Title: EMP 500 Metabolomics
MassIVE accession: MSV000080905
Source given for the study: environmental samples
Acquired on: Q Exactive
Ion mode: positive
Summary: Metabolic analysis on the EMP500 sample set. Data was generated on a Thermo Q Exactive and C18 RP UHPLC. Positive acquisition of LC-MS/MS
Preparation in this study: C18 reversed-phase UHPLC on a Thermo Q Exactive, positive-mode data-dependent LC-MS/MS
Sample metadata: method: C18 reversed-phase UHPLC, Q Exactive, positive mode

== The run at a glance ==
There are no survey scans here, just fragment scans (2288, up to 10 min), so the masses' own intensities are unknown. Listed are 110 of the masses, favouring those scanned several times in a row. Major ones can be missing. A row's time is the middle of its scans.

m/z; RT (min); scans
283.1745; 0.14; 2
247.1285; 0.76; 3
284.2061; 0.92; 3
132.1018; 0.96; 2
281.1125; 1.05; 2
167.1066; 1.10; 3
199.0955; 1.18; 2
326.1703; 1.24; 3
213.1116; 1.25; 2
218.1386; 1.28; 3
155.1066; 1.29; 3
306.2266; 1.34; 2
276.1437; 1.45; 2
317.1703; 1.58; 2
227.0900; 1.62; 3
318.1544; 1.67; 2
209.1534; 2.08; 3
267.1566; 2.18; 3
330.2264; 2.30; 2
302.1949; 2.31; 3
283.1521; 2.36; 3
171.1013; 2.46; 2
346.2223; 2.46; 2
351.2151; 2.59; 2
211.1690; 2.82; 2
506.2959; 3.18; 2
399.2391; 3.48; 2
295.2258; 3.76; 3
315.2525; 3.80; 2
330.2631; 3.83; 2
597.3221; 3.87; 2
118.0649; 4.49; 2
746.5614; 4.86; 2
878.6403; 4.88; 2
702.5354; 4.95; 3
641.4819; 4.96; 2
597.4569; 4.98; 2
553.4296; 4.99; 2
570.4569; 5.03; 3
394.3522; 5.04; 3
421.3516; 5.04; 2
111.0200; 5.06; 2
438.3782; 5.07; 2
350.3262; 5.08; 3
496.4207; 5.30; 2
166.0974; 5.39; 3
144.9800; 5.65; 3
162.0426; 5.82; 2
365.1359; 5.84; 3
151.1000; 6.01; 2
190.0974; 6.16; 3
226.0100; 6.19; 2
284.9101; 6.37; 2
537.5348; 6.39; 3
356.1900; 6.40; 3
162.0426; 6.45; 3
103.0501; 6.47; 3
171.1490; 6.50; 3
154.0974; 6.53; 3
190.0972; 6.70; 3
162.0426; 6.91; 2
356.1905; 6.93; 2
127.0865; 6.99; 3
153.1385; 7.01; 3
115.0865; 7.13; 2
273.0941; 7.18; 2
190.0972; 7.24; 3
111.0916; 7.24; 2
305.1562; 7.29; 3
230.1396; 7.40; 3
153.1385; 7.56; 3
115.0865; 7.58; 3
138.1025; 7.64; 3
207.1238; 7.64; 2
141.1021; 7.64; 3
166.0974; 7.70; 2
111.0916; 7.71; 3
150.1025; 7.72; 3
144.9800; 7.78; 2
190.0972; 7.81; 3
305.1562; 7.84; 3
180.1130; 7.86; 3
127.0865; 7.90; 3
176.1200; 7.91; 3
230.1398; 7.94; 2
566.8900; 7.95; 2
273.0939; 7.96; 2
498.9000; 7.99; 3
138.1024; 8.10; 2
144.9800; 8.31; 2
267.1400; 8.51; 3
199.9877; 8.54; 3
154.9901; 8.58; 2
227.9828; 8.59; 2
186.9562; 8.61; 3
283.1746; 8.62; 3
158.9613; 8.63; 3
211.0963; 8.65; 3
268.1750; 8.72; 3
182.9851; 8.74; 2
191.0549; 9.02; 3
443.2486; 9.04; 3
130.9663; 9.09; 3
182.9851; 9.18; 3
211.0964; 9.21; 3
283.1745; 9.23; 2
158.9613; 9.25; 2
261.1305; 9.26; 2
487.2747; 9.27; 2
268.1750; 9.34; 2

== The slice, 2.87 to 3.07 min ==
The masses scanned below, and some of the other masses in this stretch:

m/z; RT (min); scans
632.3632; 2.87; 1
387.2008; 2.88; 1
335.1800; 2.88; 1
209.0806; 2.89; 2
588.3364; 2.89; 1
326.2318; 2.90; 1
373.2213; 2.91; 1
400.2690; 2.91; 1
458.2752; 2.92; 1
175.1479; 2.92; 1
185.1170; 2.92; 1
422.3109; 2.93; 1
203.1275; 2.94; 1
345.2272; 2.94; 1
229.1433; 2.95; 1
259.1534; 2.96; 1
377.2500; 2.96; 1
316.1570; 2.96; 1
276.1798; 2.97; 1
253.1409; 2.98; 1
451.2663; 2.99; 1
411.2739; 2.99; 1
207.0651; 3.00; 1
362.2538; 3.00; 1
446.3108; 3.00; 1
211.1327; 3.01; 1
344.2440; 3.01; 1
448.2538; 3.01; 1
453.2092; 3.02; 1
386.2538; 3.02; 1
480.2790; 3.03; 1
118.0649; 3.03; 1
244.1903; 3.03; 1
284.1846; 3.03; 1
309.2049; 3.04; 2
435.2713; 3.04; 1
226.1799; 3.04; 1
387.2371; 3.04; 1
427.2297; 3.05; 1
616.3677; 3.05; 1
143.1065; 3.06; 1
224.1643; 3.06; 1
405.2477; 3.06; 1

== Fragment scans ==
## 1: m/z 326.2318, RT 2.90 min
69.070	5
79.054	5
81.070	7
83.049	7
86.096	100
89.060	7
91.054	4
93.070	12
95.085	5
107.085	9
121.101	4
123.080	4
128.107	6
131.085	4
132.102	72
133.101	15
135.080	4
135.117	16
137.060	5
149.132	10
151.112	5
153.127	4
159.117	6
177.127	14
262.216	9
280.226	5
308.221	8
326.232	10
The ion is C18H32NO4+. Class: Carboxylic acids and derivatives.
Peak formulas, by exact mass:
  69.070 C5H9+
  79.054 C6H7+
  81.070 C6H9+
  83.049 C5H7O+
  86.096 C5H12N+
  93.070 C7H9+
  95.085 C7H11+
  107.085 C8H11+
  121.101 C9H13+
  123.080 C8H11O+
  128.107 C7H14NO+
  131.085 C10H11+
  132.102 C6H14NO2+
  133.101 C10H13+
  135.117 C10H15+
  137.060 C8H9O2+
  149.132 C11H17+
  151.112 C10H15O+
  159.117 C12H15+
  177.127 C12H17O+
  262.216 C17H28NO+
  280.226 C17H30NO2+
  308.221 C18H30NO3+
  326.232 precursor

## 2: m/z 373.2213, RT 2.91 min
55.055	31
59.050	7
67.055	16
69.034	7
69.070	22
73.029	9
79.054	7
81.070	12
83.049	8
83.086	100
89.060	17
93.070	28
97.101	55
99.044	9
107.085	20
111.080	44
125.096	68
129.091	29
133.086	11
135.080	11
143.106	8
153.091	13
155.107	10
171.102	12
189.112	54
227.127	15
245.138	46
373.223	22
Tentative composition C19H33O7+.
Peak formulas, by exact mass:
  55.055 C4H7+
  59.050 C3H7O+
  67.055 C5H7+
  69.034 C4H5O+
  69.070 C5H9+
  73.029 C3H5O2+
  79.054 C6H7+
  81.070 C6H9+
  83.049 C5H7O+
  83.086 C6H11+
  89.060 C4H9O2+
  93.070 C7H9+
  97.101 C7H13+
  99.044 C5H7O2+
  107.085 C8H11+
  111.080 C7H11O+
  125.096 C8H13O+
  129.091 C7H13O2+
  133.086 C6H13O3+
  135.080 C9H11O+
  143.106 C8H15O2+
  153.091 C9H13O2+
  155.107 C9H15O2+
  171.102 C9H15O3+
  189.112 C9H17O4+
  227.127 C12H19O4+
  245.138 C12H21O5+
  373.223 precursor

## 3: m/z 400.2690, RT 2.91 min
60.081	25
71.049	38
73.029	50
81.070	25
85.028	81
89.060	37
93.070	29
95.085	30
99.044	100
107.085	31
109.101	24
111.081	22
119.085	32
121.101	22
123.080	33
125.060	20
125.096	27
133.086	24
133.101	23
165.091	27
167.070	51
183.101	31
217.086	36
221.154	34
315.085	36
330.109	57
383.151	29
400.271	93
Lipid: CAR 14:2;O2 (C21H37NO6, [M+H]+). Only the carbons, unsaturation and extra oxygens of the chain are known.
Peak formulas, by exact mass:
  60.081 C3H10N+
  71.049 C4H7O+
  73.029 C3H5O2+
  81.070 C6H9+
  85.028 C4H5O2+
  93.070 C7H9+
  95.085 C7H11+
  99.044 C5H7O2+
  107.085 C8H11+
  109.101 C8H13+
  111.081 C7H11O+
  119.085 C9H11+
  121.101 C9H13+
  123.080 C8H11O+
  125.060 C7H9O2+
  125.096 C8H13O+
  133.101 C10H13+
  165.091 C10H13O2+
  167.070 C9H11O3+
  183.101 C10H15O3+
  217.086 C13H13O3+
  221.154 C14H21O2+
  400.271 precursor

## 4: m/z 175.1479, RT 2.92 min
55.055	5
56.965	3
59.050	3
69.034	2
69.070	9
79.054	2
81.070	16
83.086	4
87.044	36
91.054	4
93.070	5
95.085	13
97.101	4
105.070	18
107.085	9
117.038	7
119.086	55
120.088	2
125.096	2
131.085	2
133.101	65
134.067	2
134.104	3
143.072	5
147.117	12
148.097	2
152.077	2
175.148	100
The ion is C13H19+.
Peak formulas, by exact mass:
  55.055 C4H7+
  69.070 C5H9+
  81.070 C6H9+
  83.086 C6H11+
  91.054 C7H7+
  93.070 C7H9+
  95.085 C7H11+
  97.101 C7H13+
  105.070 C8H9+
  107.085 C8H11+
  119.086 C9H11+
  133.101 C10H13+
  147.117 C11H15+
  175.148 precursor

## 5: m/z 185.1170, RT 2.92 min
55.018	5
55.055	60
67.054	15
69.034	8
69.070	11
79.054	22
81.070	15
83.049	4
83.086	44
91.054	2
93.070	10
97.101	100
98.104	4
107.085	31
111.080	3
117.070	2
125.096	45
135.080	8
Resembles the [M+H-H2O]+ spectrum of Azelaic acid (O=C(O)CCCCCCCC(=O)O, m/z 171.1016); the precursor differs by +CH2. Ion formula C10H17O3+. Suggests one more CH2 (methylated form or homolog). The link is tentative.
Peak formulas, by exact mass:
  55.018 C3H3O+
  55.055 C4H7+
  67.054 C5H7+
  69.034 C4H5O+
  69.070 C5H9+
  79.054 C6H7+
  81.070 C6H9+
  83.049 C5H7O+
  83.086 C6H11+
  91.054 C7H7+
  93.070 C7H9+
  97.101 C7H13+
  107.085 C8H11+
  111.080 C7H11O+
  125.096 C8H13O+
  135.080 C9H11O+

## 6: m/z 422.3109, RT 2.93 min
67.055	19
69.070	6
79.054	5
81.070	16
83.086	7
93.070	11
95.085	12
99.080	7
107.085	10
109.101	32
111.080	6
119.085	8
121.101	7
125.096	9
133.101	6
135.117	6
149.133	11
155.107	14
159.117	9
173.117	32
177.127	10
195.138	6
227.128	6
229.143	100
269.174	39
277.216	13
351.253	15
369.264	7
Probably MG 18:1;O3, C21H40O7, as [M+NH4]+.
Peak formulas, by exact mass:
  67.055 C5H7+
  69.070 C5H9+
  79.054 C6H7+
  81.070 C6H9+
  83.086 C6H11+
  93.070 C7H9+
  95.085 C7H11+
  99.080 C6H11O+
  107.085 C8H11+
  109.101 C8H13+
  111.080 C7H11O+
  119.085 C9H11+
  121.101 C9H13+
  125.096 C8H13O+
  133.101 C10H13+
  135.117 C10H15+
  149.133 C11H17+
  155.107 C9H15O2+
  159.117 C12H15+
  173.117 C9H17O3+
  177.127 C12H17O+
  195.138 C12H19O2+
  227.128 C12H19O4+
  229.143 C12H21O4+
  277.216 C18H29O2+
  351.253 C21H35O4+
  369.264 C21H37O5+

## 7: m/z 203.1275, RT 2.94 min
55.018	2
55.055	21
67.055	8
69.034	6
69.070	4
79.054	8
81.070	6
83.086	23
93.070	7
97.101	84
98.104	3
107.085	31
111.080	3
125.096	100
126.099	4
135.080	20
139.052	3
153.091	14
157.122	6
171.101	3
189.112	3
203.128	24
Ion C10H19O4+, likely [M+H]+ of C10H18O4; structure open.
Peak formulas, by exact mass:
  55.055 C4H7+
  67.055 C5H7+
  69.034 C4H5O+
  69.070 C5H9+
  79.054 C6H7+
  81.070 C6H9+
  83.086 C6H11+
  93.070 C7H9+
  97.101 C7H13+
  107.085 C8H11+
  125.096 C8H13O+
  135.080 C9H11O+
  153.091 C9H13O2+
  157.122 C9H17O2+
  203.128 precursor
Structure candidates for C10H18O4 [M+H]+, most likely first:
  0.59 COC(=O)CCCCCCCC(=O)O
  0.09 Sebacic acid, O=C(O)CCCCCCCCC(=O)O
  0.32 other

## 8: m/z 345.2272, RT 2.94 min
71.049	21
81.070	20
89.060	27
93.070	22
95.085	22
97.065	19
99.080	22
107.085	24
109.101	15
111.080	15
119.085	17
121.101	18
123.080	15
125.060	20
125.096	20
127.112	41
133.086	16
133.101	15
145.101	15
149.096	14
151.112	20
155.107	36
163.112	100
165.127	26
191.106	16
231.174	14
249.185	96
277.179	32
The ion is C18H33O6+.
Peak formulas, by exact mass:
  71.049 C4H7O+
  81.070 C6H9+
  89.060 C4H9O2+
  93.070 C7H9+
  95.085 C7H11+
  97.065 C6H9O+
  99.080 C6H11O+
  107.085 C8H11+
  109.101 C8H13+
  111.080 C7H11O+
  119.085 C9H11+
  121.101 C9H13+
  123.080 C8H11O+
  125.060 C7H9O2+
  125.096 C8H13O+
  127.112 C8H15O+
  133.086 C6H13O3+
  133.101 C10H13+
  145.101 C11H13+
  149.096 C10H13O+
  151.112 C10H15O+
  155.107 C9H15O2+
  163.112 C11H15O+
  165.127 C11H17O+
  231.174 C16H23O+
  249.185 C16H25O2+
  277.179 C17H25O3+

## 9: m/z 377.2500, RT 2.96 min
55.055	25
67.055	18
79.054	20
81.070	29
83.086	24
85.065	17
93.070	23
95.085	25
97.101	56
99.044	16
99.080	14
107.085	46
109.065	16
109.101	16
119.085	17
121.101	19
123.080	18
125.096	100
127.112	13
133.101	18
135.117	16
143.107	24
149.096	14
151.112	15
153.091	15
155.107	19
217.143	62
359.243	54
Fragments with one fitting formula: 155.107 C9H15O2+, 151.112 C10H15O+, 149.096 C10H13O+, 143.107 C8H15O2+, 135.117 C10H15+, 133.101 C10H13+, 127.112 C8H15O+, 125.096 C8H13O+, 123.080 C8H11O+, 121.101 C9H13+, 119.085 C9H11+, 109.101 C8H13+, 109.065 C7H9O+, 107.085 C8H11+, 99.080 C6H11O+, 99.044 C5H7O2+, 97.101 C7H13+, 95.085 C7H11+, 93.070 C7H9+, 85.065 C5H9O+, 83.086 C6H11+, 81.070 C6H9+, 79.054 C6H7+, 67.055 C5H7+, 55.055 C4H7+.

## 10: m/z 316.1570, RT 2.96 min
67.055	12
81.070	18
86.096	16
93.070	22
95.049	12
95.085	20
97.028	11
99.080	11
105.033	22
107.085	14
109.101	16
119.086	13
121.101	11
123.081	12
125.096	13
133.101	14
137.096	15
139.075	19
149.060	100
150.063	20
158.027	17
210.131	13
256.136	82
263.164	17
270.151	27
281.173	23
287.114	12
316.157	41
Ion C15H26NO4S+, likely [M+H]+ of C15H25NO4S; structure open.
Peak formulas, by exact mass:
  67.055 C5H7+
  81.070 C6H9+
  86.096 C5H12N+
  93.070 C7H9+
  95.049 C6H7O+
  95.085 C7H11+
  97.028 C5H5O2+
  99.080 C6H11O+
  105.033 C7H5O+
  107.085 C8H11+
  109.101 C8H13+
  119.086 C9H11+
  121.101 C9H13+
  123.081 C8H11O+
  125.096 C8H13O+
  133.101 C10H13+
  137.096 C9H13O+
  139.075 C8H11O2+
  149.060 C9H9O2+
  158.027 C6H8NO2S+
  210.131 C12H20NS+
  256.136 C13H22NO2S+
  316.157 precursor

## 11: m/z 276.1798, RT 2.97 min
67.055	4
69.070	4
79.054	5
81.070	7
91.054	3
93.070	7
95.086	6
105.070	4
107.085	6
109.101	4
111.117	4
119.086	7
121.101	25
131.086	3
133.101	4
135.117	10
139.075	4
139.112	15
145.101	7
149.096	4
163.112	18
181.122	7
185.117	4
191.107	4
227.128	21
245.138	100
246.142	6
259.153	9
Ion C13H26NO5+, likely [M+NH4]+ of C13H22O5; structure open.
Peak formulas, by exact mass:
  67.055 C5H7+
  69.070 C5H9+
  79.054 C6H7+
  81.070 C6H9+
  93.070 C7H9+
  95.086 C7H11+
  107.085 C8H11+
  111.117 C8H15+
  119.086 C9H11+
  121.101 C9H13+
  135.117 C10H15+
  139.075 C8H11O2+
  139.112 C9H15O+
  145.101 C11H13+
  163.112 C11H15O+
  181.122 C11H17O2+
  191.107 C12H15O2+
  227.128 C12H19O4+
  245.138 C12H21O5+
  259.153 C13H23O5+

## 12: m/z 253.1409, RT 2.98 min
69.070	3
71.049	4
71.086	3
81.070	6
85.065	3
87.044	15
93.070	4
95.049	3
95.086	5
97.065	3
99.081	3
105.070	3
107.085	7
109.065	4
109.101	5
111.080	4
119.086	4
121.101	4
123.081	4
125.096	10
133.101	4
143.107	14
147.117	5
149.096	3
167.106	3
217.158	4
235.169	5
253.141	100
The ion is C12H22NaO4+. This ion alone may not settle the call.
Peak formulas, by exact mass:
  69.070 C5H9+
  71.049 C4H7O+
  71.086 C5H11+
  81.070 C6H9+
  85.065 C5H9O+
  87.044 C4H7O2+
  93.070 C7H9+
  95.049 C6H7O+
  95.086 C7H11+
  97.065 C6H9O+
  99.081 C6H11O+
  105.070 C8H9+
  107.085 C8H11+
  109.065 C7H9O+
  109.101 C8H13+
  111.080 C7H11O+
  119.086 C9H11+
  121.101 C9H13+
  123.081 C8H11O+
  125.096 C8H13O+
  133.101 C10H13+
  143.107 C8H15O2+
  147.117 C11H15+
  149.096 C10H13O+
  167.106 C10H15O2+
  253.141 precursor

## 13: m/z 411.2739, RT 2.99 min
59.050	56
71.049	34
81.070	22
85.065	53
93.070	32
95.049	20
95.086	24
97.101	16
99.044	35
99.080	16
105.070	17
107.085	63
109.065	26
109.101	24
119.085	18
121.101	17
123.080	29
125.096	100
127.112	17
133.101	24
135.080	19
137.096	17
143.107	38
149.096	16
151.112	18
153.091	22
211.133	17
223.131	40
Ion C23H39O6+, likely [M+H]+ of C23H38O6; structure open.
Peak formulas, by exact mass:
  59.050 C3H7O+
  71.049 C4H7O+
  81.070 C6H9+
  85.065 C5H9O+
  93.070 C7H9+
  95.049 C6H7O+
  95.086 C7H11+
  97.101 C7H13+
  99.044 C5H7O2+
  99.080 C6H11O+
  105.070 C8H9+
  107.085 C8H11+
  109.065 C7H9O+
  109.101 C8H13+
  119.085 C9H11+
  121.101 C9H13+
  123.080 C8H11O+
  125.096 C8H13O+
  127.112 C8H15O+
  133.101 C10H13+
  135.080 C9H11O+
  137.096 C9H13O+
  143.107 C8H15O2+
  149.096 C10H13O+
  151.112 C10H15O+
  153.091 C9H13O2+
  211.133 C12H19O3+

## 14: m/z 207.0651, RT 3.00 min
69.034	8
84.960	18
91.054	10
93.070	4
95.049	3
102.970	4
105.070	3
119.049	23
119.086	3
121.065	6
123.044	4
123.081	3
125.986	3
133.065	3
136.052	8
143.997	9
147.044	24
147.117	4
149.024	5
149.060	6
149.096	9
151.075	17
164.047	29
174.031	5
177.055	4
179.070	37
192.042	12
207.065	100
The ion is C11H11O4+.
Peak formulas, by exact mass:
  69.034 C4H5O+
  91.054 C7H7+
  93.070 C7H9+
  95.049 C6H7O+
  105.070 C8H9+
  119.049 C8H7O+
  119.086 C9H11+
  121.065 C8H9O+
  123.044 C7H7O2+
  123.081 C8H11O+
  133.065 C9H9O+
  136.052 C8H8O2+•
  147.044 C9H7O2+
  149.024 C8H5O3+
  149.060 C9H9O2+
  151.075 C9H11O2+
  164.047 C9H8O3+•
  174.031 C10H6O3+•
  177.055 C10H9O3+
  179.070 C10H11O3+
  192.042 C10H8O4+•
  207.065 precursor

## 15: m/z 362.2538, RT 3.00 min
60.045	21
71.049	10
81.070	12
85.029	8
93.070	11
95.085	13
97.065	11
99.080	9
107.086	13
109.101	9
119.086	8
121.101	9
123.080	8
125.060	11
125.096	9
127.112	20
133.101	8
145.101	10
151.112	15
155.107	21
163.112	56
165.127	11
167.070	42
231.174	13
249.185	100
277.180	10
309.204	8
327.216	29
Tentative composition C18H36NO6+.
Peak formulas, by exact mass:
  71.049 C4H7O+
  81.070 C6H9+
  85.029 C4H5O2+
  93.070 C7H9+
  95.085 C7H11+
  97.065 C6H9O+
  99.080 C6H11O+
  107.086 C8H11+
  109.101 C8H13+
  119.086 C9H11+
  121.101 C9H13+
  123.080 C8H11O+
  125.060 C7H9O2+
  125.096 C8H13O+
  127.112 C8H15O+
  133.101 C10H13+
  145.101 C11H13+
  151.112 C10H15O+
  155.107 C9H15O2+
  163.112 C11H15O+
  165.127 C11H17O+
  167.070 C9H11O3+
  231.174 C16H23O+
  249.185 C16H25O2+
  277.180 C17H25O3+
  327.216 C18H31O5+

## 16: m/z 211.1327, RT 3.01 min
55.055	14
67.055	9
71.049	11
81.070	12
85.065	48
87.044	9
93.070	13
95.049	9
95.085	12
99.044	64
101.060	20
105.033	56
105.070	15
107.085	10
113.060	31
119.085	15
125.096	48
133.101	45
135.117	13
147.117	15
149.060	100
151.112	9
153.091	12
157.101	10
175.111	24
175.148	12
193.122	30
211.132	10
The ion is C12H19O3+.
Peak formulas, by exact mass:
  55.055 C4H7+
  67.055 C5H7+
  71.049 C4H7O+
  81.070 C6H9+
  85.065 C5H9O+
  87.044 C4H7O2+
  93.070 C7H9+
  95.049 C6H7O+
  95.085 C7H11+
  99.044 C5H7O2+
  101.060 C5H9O2+
  105.033 C7H5O+
  105.070 C8H9+
  107.085 C8H11+
  113.060 C6H9O2+
  119.085 C9H11+
  125.096 C8H13O+
  133.101 C10H13+
  135.117 C10H15+
  147.117 C11H15+
  149.060 C9H9O2+
  151.112 C10H15O+
  153.091 C9H13O2+
  157.101 C12H13+
  175.111 C12H15O+
  193.122 C12H17O2+
  211.132 precursor

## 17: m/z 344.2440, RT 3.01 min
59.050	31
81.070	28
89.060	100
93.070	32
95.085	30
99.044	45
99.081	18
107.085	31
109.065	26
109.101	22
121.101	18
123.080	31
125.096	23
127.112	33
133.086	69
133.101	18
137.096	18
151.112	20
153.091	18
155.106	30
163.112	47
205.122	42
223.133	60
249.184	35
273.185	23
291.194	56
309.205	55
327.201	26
Ion C18H34NO5+, likely [M+NH4]+ of C18H30O5; structure open.
Peak formulas, by exact mass:
  59.050 C3H7O+
  81.070 C6H9+
  93.070 C7H9+
  95.085 C7H11+
  99.044 C5H7O2+
  99.081 C6H11O+
  107.085 C8H11+
  109.065 C7H9O+
  109.101 C8H13+
  121.101 C9H13+
  123.080 C8H11O+
  125.096 C8H13O+
  127.112 C8H15O+
  133.101 C10H13+
  137.096 C9H13O+
  151.112 C10H15O+
  153.091 C9H13O2+
  155.106 C9H15O2+
  163.112 C11H15O+
  249.184 C16H25O2+
  273.185 C18H25O2+
  291.194 C18H27O3+
  309.205 C18H29O4+

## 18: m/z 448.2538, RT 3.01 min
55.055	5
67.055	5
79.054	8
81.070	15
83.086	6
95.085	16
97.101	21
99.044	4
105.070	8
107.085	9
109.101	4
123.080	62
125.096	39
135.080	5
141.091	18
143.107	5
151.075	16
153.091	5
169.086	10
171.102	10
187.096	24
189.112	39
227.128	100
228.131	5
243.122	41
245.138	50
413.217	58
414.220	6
Tentative composition C21H38NO9+.
Peak formulas, by exact mass:
  55.055 C4H7+
  67.055 C5H7+
  79.054 C6H7+
  81.070 C6H9+
  83.086 C6H11+
  95.085 C7H11+
  97.101 C7H13+
  105.070 C8H9+
  107.085 C8H11+
  109.101 C8H13+
  123.080 C8H11O+
  125.096 C8H13O+
  135.080 C9H11O+
  141.091 C8H13O2+
  143.107 C8H15O2+
  151.075 C9H11O2+
  153.091 C9H13O2+
  169.086 C9H13O3+
  171.102 C9H15O3+
  187.096 C9H15O4+
  189.112 C9H17O4+
  227.128 C12H19O4+
  243.122 C12H19O5+
  245.138 C12H21O5+
  413.217 C21H33O8+

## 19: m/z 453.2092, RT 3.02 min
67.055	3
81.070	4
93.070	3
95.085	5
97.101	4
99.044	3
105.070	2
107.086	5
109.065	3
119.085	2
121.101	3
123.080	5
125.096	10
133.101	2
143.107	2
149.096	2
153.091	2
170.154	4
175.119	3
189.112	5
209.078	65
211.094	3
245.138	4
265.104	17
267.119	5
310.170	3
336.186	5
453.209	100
Ion C21H34NaO9+, likely [M+Na]+ of C21H34O9; structure open.
Peak formulas, by exact mass:
  67.055 C5H7+
  81.070 C6H9+
  93.070 C7H9+
  95.085 C7H11+
  97.101 C7H13+
  99.044 C5H7O2+
  107.086 C8H11+
  109.065 C7H9O+
  121.101 C9H13+
  123.080 C8H11O+
  125.096 C8H13O+
  189.112 C9H17O4+
  209.078 C9H14NaO4+
  211.094 C9H16NaO4+
  245.138 C12H21O5+
  265.104 C12H18NaO5+
  267.119 C12H20NaO5+
  453.209 precursor

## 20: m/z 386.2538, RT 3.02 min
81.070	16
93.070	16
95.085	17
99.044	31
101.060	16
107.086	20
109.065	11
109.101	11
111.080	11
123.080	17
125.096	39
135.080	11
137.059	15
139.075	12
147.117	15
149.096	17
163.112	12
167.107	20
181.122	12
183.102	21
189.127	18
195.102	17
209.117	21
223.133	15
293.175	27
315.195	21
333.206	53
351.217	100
Tentative composition C20H36NO6+.
Peak formulas, by exact mass:
  81.070 C6H9+
  93.070 C7H9+
  95.085 C7H11+
  99.044 C5H7O2+
  101.060 C5H9O2+
  107.086 C8H11+
  109.065 C7H9O+
  109.101 C8H13+
  111.080 C7H11O+
  123.080 C8H11O+
  125.096 C8H13O+
  135.080 C9H11O+
  137.059 C8H9O2+
  139.075 C8H11O2+
  147.117 C11H15+
  149.096 C10H13O+
  163.112 C11H15O+
  167.107 C10H15O2+
  181.122 C11H17O2+
  183.102 C10H15O3+
  189.127 C13H17O+
  195.102 C11H15O3+
  209.117 C12H17O3+
  223.133 C13H19O3+
  293.175 C17H25O4+
  315.195 C20H27O3+
  333.206 C20H29O4+
  351.217 C20H31O5+

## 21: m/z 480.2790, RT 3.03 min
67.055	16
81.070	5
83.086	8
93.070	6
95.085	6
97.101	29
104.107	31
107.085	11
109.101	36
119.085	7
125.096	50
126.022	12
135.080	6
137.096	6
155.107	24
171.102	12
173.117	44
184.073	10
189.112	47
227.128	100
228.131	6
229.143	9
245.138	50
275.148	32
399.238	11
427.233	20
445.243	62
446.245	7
The ion is C22H42NO10+.
Peak formulas, by exact mass:
  67.055 C5H7+
  81.070 C6H9+
  83.086 C6H11+
  93.070 C7H9+
  95.085 C7H11+
  97.101 C7H13+
  107.085 C8H11+
  109.101 C8H13+
  119.085 C9H11+
  125.096 C8H13O+
  135.080 C9H11O+
  137.096 C9H13O+
  155.107 C9H15O2+
  171.102 C9H15O3+
  173.117 C9H17O3+
  189.112 C9H17O4+
  227.128 C12H19O4+
  229.143 C12H21O4+
  245.138 C12H21O5+
  275.148 C13H23O6+
  399.238 C21H35O7+
  427.233 C22H35O8+
  445.243 C22H37O9+

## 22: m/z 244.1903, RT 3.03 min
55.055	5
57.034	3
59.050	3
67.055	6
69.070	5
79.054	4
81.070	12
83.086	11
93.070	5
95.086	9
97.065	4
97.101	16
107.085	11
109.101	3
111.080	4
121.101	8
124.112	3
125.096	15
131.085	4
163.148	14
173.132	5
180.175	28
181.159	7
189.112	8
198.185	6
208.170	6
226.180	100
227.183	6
Ion C13H26NO3+, likely [M+H]+ of C13H25NO3; structure open.
Peak formulas, by exact mass:
  55.055 C4H7+
  67.055 C5H7+
  69.070 C5H9+
  79.054 C6H7+
  81.070 C6H9+
  83.086 C6H11+
  93.070 C7H9+
  95.086 C7H11+
  97.101 C7H13+
  107.085 C8H11+
  121.101 C9H13+
  125.096 C8H13O+
  163.148 C12H19+
  173.132 C13H17+
  180.175 C12H22N+
  181.159 C12H21O+
  198.185 C12H24NO+
  208.170 C13H22NO+
  226.180 C13H24NO2+
Structure candidates for C13H25NO3 [M+H]+, most likely first:
  0.21 13-amino-13-oxotridecanoic acid, NC(=O)CCCCCCCCCCCC(=O)O (in silico)
  0.79 other

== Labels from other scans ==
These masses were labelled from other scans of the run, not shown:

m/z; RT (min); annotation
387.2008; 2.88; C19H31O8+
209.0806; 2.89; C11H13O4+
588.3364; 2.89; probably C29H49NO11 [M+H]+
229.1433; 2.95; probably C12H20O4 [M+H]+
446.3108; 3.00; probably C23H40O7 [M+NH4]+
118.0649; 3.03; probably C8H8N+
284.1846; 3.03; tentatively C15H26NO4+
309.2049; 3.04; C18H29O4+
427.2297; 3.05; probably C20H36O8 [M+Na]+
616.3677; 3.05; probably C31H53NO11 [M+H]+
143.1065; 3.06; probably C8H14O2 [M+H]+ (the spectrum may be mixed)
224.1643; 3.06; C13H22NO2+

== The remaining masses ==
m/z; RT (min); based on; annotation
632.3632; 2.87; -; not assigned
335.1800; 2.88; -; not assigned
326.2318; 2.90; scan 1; C18H32NO4+
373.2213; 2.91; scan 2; tentatively C19H33O7+
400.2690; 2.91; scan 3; CAR 14:2;O2, C21H37NO6 [M+H]+
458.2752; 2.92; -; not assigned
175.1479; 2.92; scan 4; C13H19+
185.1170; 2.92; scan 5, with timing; probably [M+H-H2O]+ of the molecule that gives 203.1275 (C10H18O4)
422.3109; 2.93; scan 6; likely MG 18:1;O3, C21H40O7 [M+NH4]+
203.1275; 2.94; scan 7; probably C10H18O4 [M+H]+
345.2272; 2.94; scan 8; C18H33O6+
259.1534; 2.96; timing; probably [M+H]+ of the molecule that gives 276.1798 (C13H22O5)
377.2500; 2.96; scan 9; not assigned
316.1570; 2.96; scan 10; probably C15H25NO4S [M+H]+
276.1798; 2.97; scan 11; probably C13H22O5 [M+NH4]+
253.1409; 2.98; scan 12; probably C12H22NaO4+
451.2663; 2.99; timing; probably [M+Na]+ of the molecule that gives 446.3108 (C23H40O7)
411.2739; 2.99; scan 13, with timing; probably [M+H-H2O]+ of the molecule that gives 446.3108 (C23H40O7)
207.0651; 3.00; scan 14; C11H11O4+
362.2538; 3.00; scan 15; tentatively C18H36NO6+
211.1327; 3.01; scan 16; C12H19O3+
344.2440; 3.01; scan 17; probably C18H30O5 [M+NH4]+
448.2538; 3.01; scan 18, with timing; probably [M+NH4]+ of the molecule that gives 453.2092 (C21H34O9)
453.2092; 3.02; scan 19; probably C21H34O9 [M+Na]+
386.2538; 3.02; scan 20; tentatively C20H36NO6+
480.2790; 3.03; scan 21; C22H42NO10+
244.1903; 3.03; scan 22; probably C13H25NO3 [M+H]+
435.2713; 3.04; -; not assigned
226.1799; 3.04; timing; probably [M+H-H2O]+ of the molecule that gives 244.1903 (C13H25NO3)
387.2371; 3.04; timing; probably [M+H-H2O]+ of the molecule that gives 427.2297 (C20H36O8)
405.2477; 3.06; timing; probably [M+H]+ of the molecule that gives 427.2297 (C20H36O8)

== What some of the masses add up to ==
- At 2.94 min, 2 masses probably come from one molecule, C10H18O4: 203.1275 [M+H]+ and 185.1170 [M+H-H2O]+.
- At 2.97 min, 2 masses probably come from one molecule, C13H22O5: 276.1798 [M+NH4]+ and 259.1534 [M+H]+.
- At 3.00 min, 3 masses probably come from one molecule, C23H40O7: 446.3108 [M+NH4]+, 451.2663 [M+Na]+ and 411.2739 [M+H-H2O]+.
- At 3.02 min, 2 masses probably come from one molecule, C21H34O9: 453.2092 [M+Na]+ and 448.2538 [M+NH4]+.
- At 3.03 min, 2 masses probably come from one molecule, C13H25NO3: 244.1903 [M+H]+ and 226.1799 [M+H-H2O]+.
- At 3.05 min, 3 masses probably come from one molecule, C20H36O8: 427.2297 [M+Na]+, 405.2477 [M+H]+ and 387.2371 [M+H-H2O]+.